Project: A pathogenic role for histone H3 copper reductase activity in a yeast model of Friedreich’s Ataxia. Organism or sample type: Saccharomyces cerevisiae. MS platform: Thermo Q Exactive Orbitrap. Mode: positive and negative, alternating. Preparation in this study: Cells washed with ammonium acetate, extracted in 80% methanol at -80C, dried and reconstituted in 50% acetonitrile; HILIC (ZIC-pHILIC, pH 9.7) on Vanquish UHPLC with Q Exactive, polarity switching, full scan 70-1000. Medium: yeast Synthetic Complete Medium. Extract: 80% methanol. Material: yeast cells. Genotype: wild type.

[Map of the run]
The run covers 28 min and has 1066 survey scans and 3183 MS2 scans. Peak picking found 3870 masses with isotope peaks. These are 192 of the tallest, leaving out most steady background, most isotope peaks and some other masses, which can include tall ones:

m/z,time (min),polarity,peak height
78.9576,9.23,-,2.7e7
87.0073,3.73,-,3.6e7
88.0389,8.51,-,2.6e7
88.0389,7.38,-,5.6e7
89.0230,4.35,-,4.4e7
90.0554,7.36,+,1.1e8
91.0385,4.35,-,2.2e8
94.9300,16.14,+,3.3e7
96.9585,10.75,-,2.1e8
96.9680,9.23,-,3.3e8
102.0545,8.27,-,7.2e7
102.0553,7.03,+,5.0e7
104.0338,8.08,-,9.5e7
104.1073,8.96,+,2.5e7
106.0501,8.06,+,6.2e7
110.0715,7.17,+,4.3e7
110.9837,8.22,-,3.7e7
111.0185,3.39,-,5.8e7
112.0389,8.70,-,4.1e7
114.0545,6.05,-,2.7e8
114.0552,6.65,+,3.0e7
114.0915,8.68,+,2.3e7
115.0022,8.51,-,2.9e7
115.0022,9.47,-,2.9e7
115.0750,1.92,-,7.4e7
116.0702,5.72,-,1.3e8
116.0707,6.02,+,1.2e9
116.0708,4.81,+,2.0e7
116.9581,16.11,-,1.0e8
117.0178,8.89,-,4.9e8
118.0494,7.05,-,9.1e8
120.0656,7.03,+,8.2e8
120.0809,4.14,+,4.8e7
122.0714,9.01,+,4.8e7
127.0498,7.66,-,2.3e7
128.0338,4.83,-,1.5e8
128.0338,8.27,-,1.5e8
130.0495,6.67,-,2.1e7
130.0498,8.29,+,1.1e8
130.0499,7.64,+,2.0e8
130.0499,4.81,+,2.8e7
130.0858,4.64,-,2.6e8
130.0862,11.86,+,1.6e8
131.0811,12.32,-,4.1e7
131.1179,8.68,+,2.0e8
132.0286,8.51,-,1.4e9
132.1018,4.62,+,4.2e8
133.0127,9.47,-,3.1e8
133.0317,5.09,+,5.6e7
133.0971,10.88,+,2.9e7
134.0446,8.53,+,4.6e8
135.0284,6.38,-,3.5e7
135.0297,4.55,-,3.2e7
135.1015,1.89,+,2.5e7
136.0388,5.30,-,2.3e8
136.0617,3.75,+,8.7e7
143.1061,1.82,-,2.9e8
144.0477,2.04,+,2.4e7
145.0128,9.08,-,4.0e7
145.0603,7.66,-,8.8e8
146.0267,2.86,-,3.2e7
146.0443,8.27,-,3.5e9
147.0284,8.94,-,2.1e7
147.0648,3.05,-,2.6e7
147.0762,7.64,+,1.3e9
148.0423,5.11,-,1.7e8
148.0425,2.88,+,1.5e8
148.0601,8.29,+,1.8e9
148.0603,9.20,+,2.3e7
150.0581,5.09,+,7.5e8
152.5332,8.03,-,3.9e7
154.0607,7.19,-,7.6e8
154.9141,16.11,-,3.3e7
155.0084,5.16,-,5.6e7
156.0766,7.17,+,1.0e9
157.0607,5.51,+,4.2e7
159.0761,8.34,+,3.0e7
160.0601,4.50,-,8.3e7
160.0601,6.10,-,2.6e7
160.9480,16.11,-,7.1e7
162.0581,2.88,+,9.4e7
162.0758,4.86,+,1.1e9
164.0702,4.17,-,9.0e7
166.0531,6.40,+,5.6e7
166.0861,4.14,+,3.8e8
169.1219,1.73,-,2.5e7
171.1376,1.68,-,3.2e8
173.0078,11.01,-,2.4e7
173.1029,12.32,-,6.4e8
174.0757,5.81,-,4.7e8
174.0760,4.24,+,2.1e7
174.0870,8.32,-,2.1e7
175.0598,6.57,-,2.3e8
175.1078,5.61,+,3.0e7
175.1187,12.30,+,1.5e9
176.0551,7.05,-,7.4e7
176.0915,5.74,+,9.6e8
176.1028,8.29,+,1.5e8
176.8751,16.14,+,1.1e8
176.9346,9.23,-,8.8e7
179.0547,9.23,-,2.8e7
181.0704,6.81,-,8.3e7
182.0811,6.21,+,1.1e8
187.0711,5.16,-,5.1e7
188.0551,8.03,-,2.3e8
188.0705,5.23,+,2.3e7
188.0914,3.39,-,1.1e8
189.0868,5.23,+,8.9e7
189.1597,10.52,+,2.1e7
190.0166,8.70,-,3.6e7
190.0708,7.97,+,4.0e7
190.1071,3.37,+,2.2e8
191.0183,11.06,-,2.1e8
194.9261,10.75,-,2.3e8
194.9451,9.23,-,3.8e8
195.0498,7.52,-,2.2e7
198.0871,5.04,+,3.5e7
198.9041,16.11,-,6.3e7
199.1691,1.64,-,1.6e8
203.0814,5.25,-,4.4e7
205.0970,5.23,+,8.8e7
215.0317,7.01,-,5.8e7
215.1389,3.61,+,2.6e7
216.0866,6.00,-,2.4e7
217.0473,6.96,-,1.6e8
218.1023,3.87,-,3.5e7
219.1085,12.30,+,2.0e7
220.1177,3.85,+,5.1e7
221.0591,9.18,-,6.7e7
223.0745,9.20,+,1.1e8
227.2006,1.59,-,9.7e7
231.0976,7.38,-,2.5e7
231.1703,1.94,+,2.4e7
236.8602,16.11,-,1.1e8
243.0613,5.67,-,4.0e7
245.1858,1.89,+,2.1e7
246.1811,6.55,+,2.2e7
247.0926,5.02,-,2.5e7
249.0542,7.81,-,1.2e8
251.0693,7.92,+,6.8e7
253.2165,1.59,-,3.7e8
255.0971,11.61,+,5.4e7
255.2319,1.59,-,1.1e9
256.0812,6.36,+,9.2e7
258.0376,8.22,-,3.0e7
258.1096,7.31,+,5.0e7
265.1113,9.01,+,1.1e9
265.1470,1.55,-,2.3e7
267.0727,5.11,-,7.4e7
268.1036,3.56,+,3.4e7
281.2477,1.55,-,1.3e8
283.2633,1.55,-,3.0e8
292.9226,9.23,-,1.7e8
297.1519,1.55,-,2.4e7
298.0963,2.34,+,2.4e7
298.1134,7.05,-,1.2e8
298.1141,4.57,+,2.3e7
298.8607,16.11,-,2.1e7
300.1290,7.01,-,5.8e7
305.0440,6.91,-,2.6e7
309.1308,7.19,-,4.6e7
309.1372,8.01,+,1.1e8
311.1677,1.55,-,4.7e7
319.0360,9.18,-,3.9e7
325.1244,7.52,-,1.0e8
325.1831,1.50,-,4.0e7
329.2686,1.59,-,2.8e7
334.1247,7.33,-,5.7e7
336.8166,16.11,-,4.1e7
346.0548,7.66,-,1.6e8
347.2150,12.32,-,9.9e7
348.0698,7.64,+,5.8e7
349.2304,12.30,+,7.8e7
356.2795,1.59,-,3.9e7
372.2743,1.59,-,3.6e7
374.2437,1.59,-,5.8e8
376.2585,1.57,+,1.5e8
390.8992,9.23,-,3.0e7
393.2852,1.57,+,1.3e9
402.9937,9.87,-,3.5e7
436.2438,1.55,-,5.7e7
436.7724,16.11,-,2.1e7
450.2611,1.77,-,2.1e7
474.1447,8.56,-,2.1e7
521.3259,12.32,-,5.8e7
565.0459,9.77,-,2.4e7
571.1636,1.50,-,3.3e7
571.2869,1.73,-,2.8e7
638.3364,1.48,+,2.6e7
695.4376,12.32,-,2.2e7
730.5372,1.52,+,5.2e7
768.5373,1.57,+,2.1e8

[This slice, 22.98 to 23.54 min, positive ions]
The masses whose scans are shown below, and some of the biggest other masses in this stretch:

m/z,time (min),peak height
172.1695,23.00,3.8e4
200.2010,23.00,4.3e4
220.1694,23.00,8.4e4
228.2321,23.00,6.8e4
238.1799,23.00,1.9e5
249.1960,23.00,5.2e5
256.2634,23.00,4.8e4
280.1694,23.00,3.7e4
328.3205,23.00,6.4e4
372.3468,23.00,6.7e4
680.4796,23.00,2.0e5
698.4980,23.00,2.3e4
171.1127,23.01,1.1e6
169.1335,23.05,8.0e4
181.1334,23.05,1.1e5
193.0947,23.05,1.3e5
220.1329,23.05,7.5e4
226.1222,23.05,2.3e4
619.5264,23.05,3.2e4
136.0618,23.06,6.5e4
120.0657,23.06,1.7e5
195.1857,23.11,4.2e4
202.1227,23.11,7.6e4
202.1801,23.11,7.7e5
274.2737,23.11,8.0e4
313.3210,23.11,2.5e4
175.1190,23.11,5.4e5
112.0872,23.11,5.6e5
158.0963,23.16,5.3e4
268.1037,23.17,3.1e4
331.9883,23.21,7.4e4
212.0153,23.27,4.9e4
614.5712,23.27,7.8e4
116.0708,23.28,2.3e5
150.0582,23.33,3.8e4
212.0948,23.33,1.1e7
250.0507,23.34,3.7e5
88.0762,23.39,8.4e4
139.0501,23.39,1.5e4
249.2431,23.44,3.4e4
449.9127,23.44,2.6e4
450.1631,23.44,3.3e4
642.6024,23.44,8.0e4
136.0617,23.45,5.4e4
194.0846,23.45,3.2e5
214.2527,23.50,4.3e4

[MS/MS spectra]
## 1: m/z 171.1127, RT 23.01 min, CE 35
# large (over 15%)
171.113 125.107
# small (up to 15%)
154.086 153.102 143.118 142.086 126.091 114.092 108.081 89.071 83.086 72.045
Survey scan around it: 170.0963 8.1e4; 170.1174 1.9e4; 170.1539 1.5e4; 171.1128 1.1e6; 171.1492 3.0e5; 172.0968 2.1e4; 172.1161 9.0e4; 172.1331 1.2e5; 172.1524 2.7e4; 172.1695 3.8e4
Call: The ion is C8H15N2O2+.
Annotated peaks: 72.045 C3H6NO+ (C5H9NO lost); 83.086 C6H11+ (C2H4N2O2 lost); 89.071 C3H9N2O+ (C5H6O lost); 114.092 C6H12NO+ (C2H3NO lost); 125.107 C7H13N2+ (CH2O2 lost); 126.091 C7H12NO+ (CH3NO lost); 142.086 C7H12NO2+ (CH3N lost); 143.118 C7H15N2O+ (CO lost); 153.102 C8H13N2O+ (H2O lost); 154.086 C8H12NO2+ (NH3 lost); 171.113 precursor

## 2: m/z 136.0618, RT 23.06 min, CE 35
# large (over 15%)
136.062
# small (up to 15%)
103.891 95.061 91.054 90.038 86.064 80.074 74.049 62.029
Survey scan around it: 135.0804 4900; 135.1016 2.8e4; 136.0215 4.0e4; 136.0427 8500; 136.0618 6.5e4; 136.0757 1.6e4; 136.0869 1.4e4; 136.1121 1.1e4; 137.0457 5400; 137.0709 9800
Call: Tentative composition C5H6N5+. A better scan would help confirm this. The spectrum may be mixed.

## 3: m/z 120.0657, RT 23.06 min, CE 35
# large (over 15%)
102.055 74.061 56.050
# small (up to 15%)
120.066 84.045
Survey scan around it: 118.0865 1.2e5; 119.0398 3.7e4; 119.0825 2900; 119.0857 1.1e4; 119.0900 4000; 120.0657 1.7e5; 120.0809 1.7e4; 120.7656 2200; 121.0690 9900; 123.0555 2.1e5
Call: Likely formula C4H9NO3 ([M+H]+, ion C4H10NO3+). Class: Carboxylic acids and derivatives.
Annotated peaks: 56.050 C3H6N+ (CH2O2 + H2O lost); 74.061 C3H8NO+ (CH2O2 lost); 84.045 C4H6NO+ (2 H2O lost); 102.055 C4H8NO2+ (H2O lost); 120.066 precursor

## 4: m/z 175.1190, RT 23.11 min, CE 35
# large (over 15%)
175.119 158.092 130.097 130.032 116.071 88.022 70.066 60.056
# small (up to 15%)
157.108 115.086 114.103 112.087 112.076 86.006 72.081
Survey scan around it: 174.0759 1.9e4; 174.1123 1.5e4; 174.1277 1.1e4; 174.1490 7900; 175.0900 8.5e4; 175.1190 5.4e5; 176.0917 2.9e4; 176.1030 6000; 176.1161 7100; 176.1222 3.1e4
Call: Arginine, C6H14N4O2, [M+H]+, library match (level 2). SMILES N=C(N)NCCCC(N)C(=O)O. Class: Organic acids and derivatives > Carboxylic acids and derivatives.
Annotated peaks: 70.066 C4H8N+; 72.081 C4H10N+; 112.087 C5H10N3+ (CH5NO2 lost); 114.103 C5H12N3+ (CH3NO2 lost); 115.086 C5H11N2O+ (CH4N2O lost); 116.071 C5H10NO2+ from *CCCC(N)C(=O)O; 130.097 C5H12N3O+ (CH3NO lost); 157.108 C6H13N4O+ (H2O lost); 158.092 C6H12N3O2+ (NH3 lost); 175.119 precursor

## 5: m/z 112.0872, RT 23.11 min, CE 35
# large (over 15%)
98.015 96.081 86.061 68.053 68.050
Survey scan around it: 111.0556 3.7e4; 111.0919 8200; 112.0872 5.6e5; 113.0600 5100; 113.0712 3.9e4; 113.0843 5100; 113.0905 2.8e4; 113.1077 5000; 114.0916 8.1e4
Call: Tentative composition C5H10N3+. Some main peaks are unassigned, so the spectrum may be mixed.

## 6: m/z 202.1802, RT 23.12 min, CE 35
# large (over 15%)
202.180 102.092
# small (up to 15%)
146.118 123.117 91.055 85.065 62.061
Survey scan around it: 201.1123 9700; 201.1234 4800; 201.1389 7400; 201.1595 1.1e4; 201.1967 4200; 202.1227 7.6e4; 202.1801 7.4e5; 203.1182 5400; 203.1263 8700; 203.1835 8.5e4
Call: [M+H]+ of C11H23NO2; a weak lead is 4-Hydroxy-1-(2-hydroxyethyl)-2,2,6,6-tetramethylpiperidine, CC1(C)CC(O)CC(C)(C)N1CCO or something close to it. Class: Piperidines.
Annotated peaks: 62.061 C2H8NO+; 102.092 C5H12NO+; 123.117 C9H15+; 146.118 C7H16NO2+ (C4H8 lost); 202.180 precursor
Chance of each structure for C11H23NO2 [M+H]+: 4-Hydroxy-1-(2-hydroxyethyl)-2,2,6,6-tetramethylpiperidine, CC1(C)CC(O)CC(C)(C)N1CCO: 0.45; 1-(2-hydroxyethyl)-2,2,5,6-tetramethylpiperidin-4-ol, CC1C(O)CC(C)(C)N(CCO)C1C: 0.04; 1-(2-hydroxyethyl)-2,2,5,5-tetramethylpiperidin-4-ol, CC1(C)CN(CCO)C(C)(C)CC1O: 0.04; something else: 0.47

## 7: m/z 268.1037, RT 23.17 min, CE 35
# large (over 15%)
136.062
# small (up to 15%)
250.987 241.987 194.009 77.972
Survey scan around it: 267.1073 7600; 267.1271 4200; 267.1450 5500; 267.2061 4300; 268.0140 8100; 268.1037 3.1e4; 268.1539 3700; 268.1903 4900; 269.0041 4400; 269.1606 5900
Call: Precursor loses C5H8O4 to 136.062.

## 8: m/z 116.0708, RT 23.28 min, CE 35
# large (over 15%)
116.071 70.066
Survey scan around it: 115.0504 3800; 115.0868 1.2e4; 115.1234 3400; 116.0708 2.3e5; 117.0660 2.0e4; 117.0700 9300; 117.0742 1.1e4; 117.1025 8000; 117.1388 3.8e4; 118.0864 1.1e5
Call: Likely formula C5H9NO2 ([M+H]+, ion C5H10NO2+). Class: Carboxylic acids and derivatives.
Annotated peaks: 70.066 C4H8N+ (CH2O2 lost); 116.071 precursor
Chance of each structure for C5H9NO2 [M+H]+: Proline, O=C(O)C1CCCN1: 0.32; Allylglycine, C=CCC(N)C(=O)O: 0.05; something else: 0.63

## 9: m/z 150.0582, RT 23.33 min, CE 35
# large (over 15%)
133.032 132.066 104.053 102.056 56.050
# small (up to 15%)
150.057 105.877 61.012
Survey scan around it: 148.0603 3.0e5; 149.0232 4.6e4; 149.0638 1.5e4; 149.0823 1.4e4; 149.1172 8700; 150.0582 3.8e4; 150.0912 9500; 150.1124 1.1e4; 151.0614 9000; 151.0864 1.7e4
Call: Neutral formula C5H11NO2S ([M+H]+); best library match Methionine, SMILES NC(CCSC)C(=O)O. Belongs to Carboxylic acids and derivatives.
Annotated peaks: 56.050 C3H6N+ (C2H6O2S lost); 61.012 C2H5S+ (C3H7NO2 lost); 102.056 C4H8NO2+ (CH4S lost); 104.053 C4H10NS+ (CH2O2 lost); 133.032 C5H9O2S+ (NH3 lost); 150.057 precursor

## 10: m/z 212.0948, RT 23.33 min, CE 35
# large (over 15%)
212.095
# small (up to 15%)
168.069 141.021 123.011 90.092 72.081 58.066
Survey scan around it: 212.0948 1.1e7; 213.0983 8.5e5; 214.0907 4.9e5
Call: The ion is C7H18NO4S+. Class: Organic sulfonic acids and derivatives.
Annotated peaks: 58.066 C3H8N+; 72.081 C4H10N+; 90.092 C4H12NO+; 123.011 C3H7O3S+ (C4H11NO lost); 141.021 C3H9O4S+ (C4H9N lost); 168.069 C5H14NO3S+ (C2H4O lost); 212.095 precursor

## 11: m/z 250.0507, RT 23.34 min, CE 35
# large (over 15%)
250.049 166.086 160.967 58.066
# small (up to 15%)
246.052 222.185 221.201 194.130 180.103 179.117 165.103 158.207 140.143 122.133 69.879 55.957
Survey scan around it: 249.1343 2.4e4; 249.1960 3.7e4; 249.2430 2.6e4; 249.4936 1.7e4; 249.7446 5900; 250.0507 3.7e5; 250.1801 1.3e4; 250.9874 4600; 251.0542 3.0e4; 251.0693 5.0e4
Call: The ion is C7H17KNO4S+. This ion alone may not settle the call.
Annotated peaks: 58.066 C3H8N+; 160.967 C3H6KO3S+ (C4H11NO lost); 250.049 precursor

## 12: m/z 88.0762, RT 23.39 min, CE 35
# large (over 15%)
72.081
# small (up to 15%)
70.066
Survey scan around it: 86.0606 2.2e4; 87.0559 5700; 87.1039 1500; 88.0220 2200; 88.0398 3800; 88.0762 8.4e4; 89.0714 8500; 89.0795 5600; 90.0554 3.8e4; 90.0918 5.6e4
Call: Tentative composition C4H10NO+.

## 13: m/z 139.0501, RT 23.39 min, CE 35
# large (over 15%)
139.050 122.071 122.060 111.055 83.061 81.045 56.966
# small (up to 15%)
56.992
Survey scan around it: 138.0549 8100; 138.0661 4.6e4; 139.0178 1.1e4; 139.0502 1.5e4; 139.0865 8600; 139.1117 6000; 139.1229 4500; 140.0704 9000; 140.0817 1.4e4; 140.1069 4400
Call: Likely formula C6H6N2O2 ([M+H]+, ion C6H7N2O2+). The spectrum may be mixed.

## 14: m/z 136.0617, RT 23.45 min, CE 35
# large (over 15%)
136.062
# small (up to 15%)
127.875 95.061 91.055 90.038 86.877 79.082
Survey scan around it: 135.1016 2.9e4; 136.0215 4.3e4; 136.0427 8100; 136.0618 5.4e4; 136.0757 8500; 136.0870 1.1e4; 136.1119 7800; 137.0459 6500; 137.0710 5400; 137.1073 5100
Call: Tentative composition C5H6N5+. A better scan would help confirm this. The spectrum may be mixed.

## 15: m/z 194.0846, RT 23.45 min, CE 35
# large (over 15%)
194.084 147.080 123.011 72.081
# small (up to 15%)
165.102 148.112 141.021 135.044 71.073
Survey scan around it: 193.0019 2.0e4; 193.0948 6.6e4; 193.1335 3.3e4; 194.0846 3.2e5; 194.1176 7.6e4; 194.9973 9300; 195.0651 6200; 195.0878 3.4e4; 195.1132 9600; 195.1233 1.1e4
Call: [M+H-H2O]+ of C7H17NO4S; a weak lead is 3-[2-hydroxypropyl(methyl)amino]propane-1-sulfonic acid, CC(O)CN(C)CCCS(=O)(=O)O or something close to it.
Annotated peaks: 72.081 C4H10N+; 123.011 C3H7O3S+ (C4H9N lost); 194.084 precursor
Chance of each structure for C7H17NO4S [M+H-H2O]+: 3-[2-hydroxypropyl(methyl)amino]propane-1-sulfonic acid, CC(O)CN(C)CCCS(=O)(=O)O: 0.27; C[N+](C)(CCO)CCCS(=O)(=O)[O-]: 0.03; something else: 0.70

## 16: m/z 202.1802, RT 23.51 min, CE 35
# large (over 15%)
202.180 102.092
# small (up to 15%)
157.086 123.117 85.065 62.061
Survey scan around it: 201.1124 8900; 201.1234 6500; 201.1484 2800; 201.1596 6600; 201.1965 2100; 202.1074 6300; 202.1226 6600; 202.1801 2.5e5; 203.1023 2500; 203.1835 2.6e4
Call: [M+H]+ of C11H23NO2; a weak lead is 4-Hydroxy-1-(2-hydroxyethyl)-2,2,6,6-tetramethylpiperidine, CC1(C)CC(O)CC(C)(C)N1CCO or something close to it. Class: Piperidines.
Annotated peaks: 62.061 C2H8NO+; 85.065 C5H9O+; 102.092 C5H12NO+; 123.117 C9H15+; 202.180 precursor
Chance of each structure for C11H23NO2 [M+H]+: 4-Hydroxy-1-(2-hydroxyethyl)-2,2,6,6-tetramethylpiperidine, CC1(C)CC(O)CC(C)(C)N1CCO: 0.45; 1-(2-hydroxyethyl)-2,2,5,6-tetramethylpiperidin-4-ol, CC1C(O)CC(C)(C)N(CCO)C1C: 0.04; 1-(2-hydroxyethyl)-2,2,5,5-tetramethylpiperidin-4-ol, CC1(C)CN(CCO)C(C)(C)CC1O: 0.04; something else: 0.47

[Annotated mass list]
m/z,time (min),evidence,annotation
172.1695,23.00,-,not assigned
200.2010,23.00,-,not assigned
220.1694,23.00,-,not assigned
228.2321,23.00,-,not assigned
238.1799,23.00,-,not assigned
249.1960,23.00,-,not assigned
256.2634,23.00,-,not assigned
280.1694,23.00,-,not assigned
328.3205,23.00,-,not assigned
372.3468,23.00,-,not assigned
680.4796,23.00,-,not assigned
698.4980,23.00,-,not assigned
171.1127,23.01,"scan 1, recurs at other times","C8H15N2O2+ (perhaps background, or a peak's tail)"
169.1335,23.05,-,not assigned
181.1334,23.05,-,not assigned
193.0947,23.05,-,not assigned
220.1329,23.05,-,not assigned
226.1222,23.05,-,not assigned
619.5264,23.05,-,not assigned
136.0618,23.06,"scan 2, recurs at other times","tentatively C5H6N5+ (the spectrum may be mixed) (perhaps background, or a peak's tail)"
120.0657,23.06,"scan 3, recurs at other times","probably C4H9NO3 [M+H]+ (perhaps background, or a peak's tail)"
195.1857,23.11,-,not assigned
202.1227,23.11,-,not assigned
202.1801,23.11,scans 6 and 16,"tentatively 4-Hydroxy-1-(2-hydroxyethyl)-2,2,6,6-tetramethylpiperidine or an isomer, C11H23NO2 [M+H]+, usually a lab contaminant"
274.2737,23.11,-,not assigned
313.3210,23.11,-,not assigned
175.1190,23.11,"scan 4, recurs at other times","putatively Arginine, C6H14N4O2 [M+H]+ (perhaps background, or a peak's tail)"
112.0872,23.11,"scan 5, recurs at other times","tentatively C5H10N3+ (the spectrum may be mixed) (perhaps background, or a peak's tail)"
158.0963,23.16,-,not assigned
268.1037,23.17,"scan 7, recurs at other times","not assigned (perhaps background, or a peak's tail)"
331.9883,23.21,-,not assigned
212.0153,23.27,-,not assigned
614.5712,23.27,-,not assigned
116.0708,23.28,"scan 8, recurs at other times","probably C5H9NO2 [M+H]+ (perhaps background, or a peak's tail)"
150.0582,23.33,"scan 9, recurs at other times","putatively Methionine, C5H11NO2S [M+H]+ (perhaps background, or a peak's tail)"
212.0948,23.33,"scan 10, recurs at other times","C7H18NO4S+ (perhaps background, or a peak's tail)"
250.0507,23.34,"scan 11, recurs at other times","probably C7H17KNO4S+ (perhaps background, or a peak's tail)"
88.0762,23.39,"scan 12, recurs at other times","tentatively C4H10NO+ (perhaps background, or a peak's tail)"
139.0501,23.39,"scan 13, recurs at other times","probably C6H6N2O2 [M+H]+ (the spectrum may be mixed) (perhaps background, or a peak's tail)"
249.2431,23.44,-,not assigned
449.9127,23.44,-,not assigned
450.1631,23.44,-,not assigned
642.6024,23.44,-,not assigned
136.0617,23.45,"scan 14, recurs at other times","tentatively C5H6N5+ (the spectrum may be mixed) (perhaps background, or a peak's tail)"
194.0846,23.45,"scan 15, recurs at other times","tentatively 3-[2-hydroxypropyl(methyl)amino]propane-1-sulfonic acid or an isomer, C7H17NO4S [M+H-H2O]+, usually a lab contaminant (perhaps background, or a peak's tail)"
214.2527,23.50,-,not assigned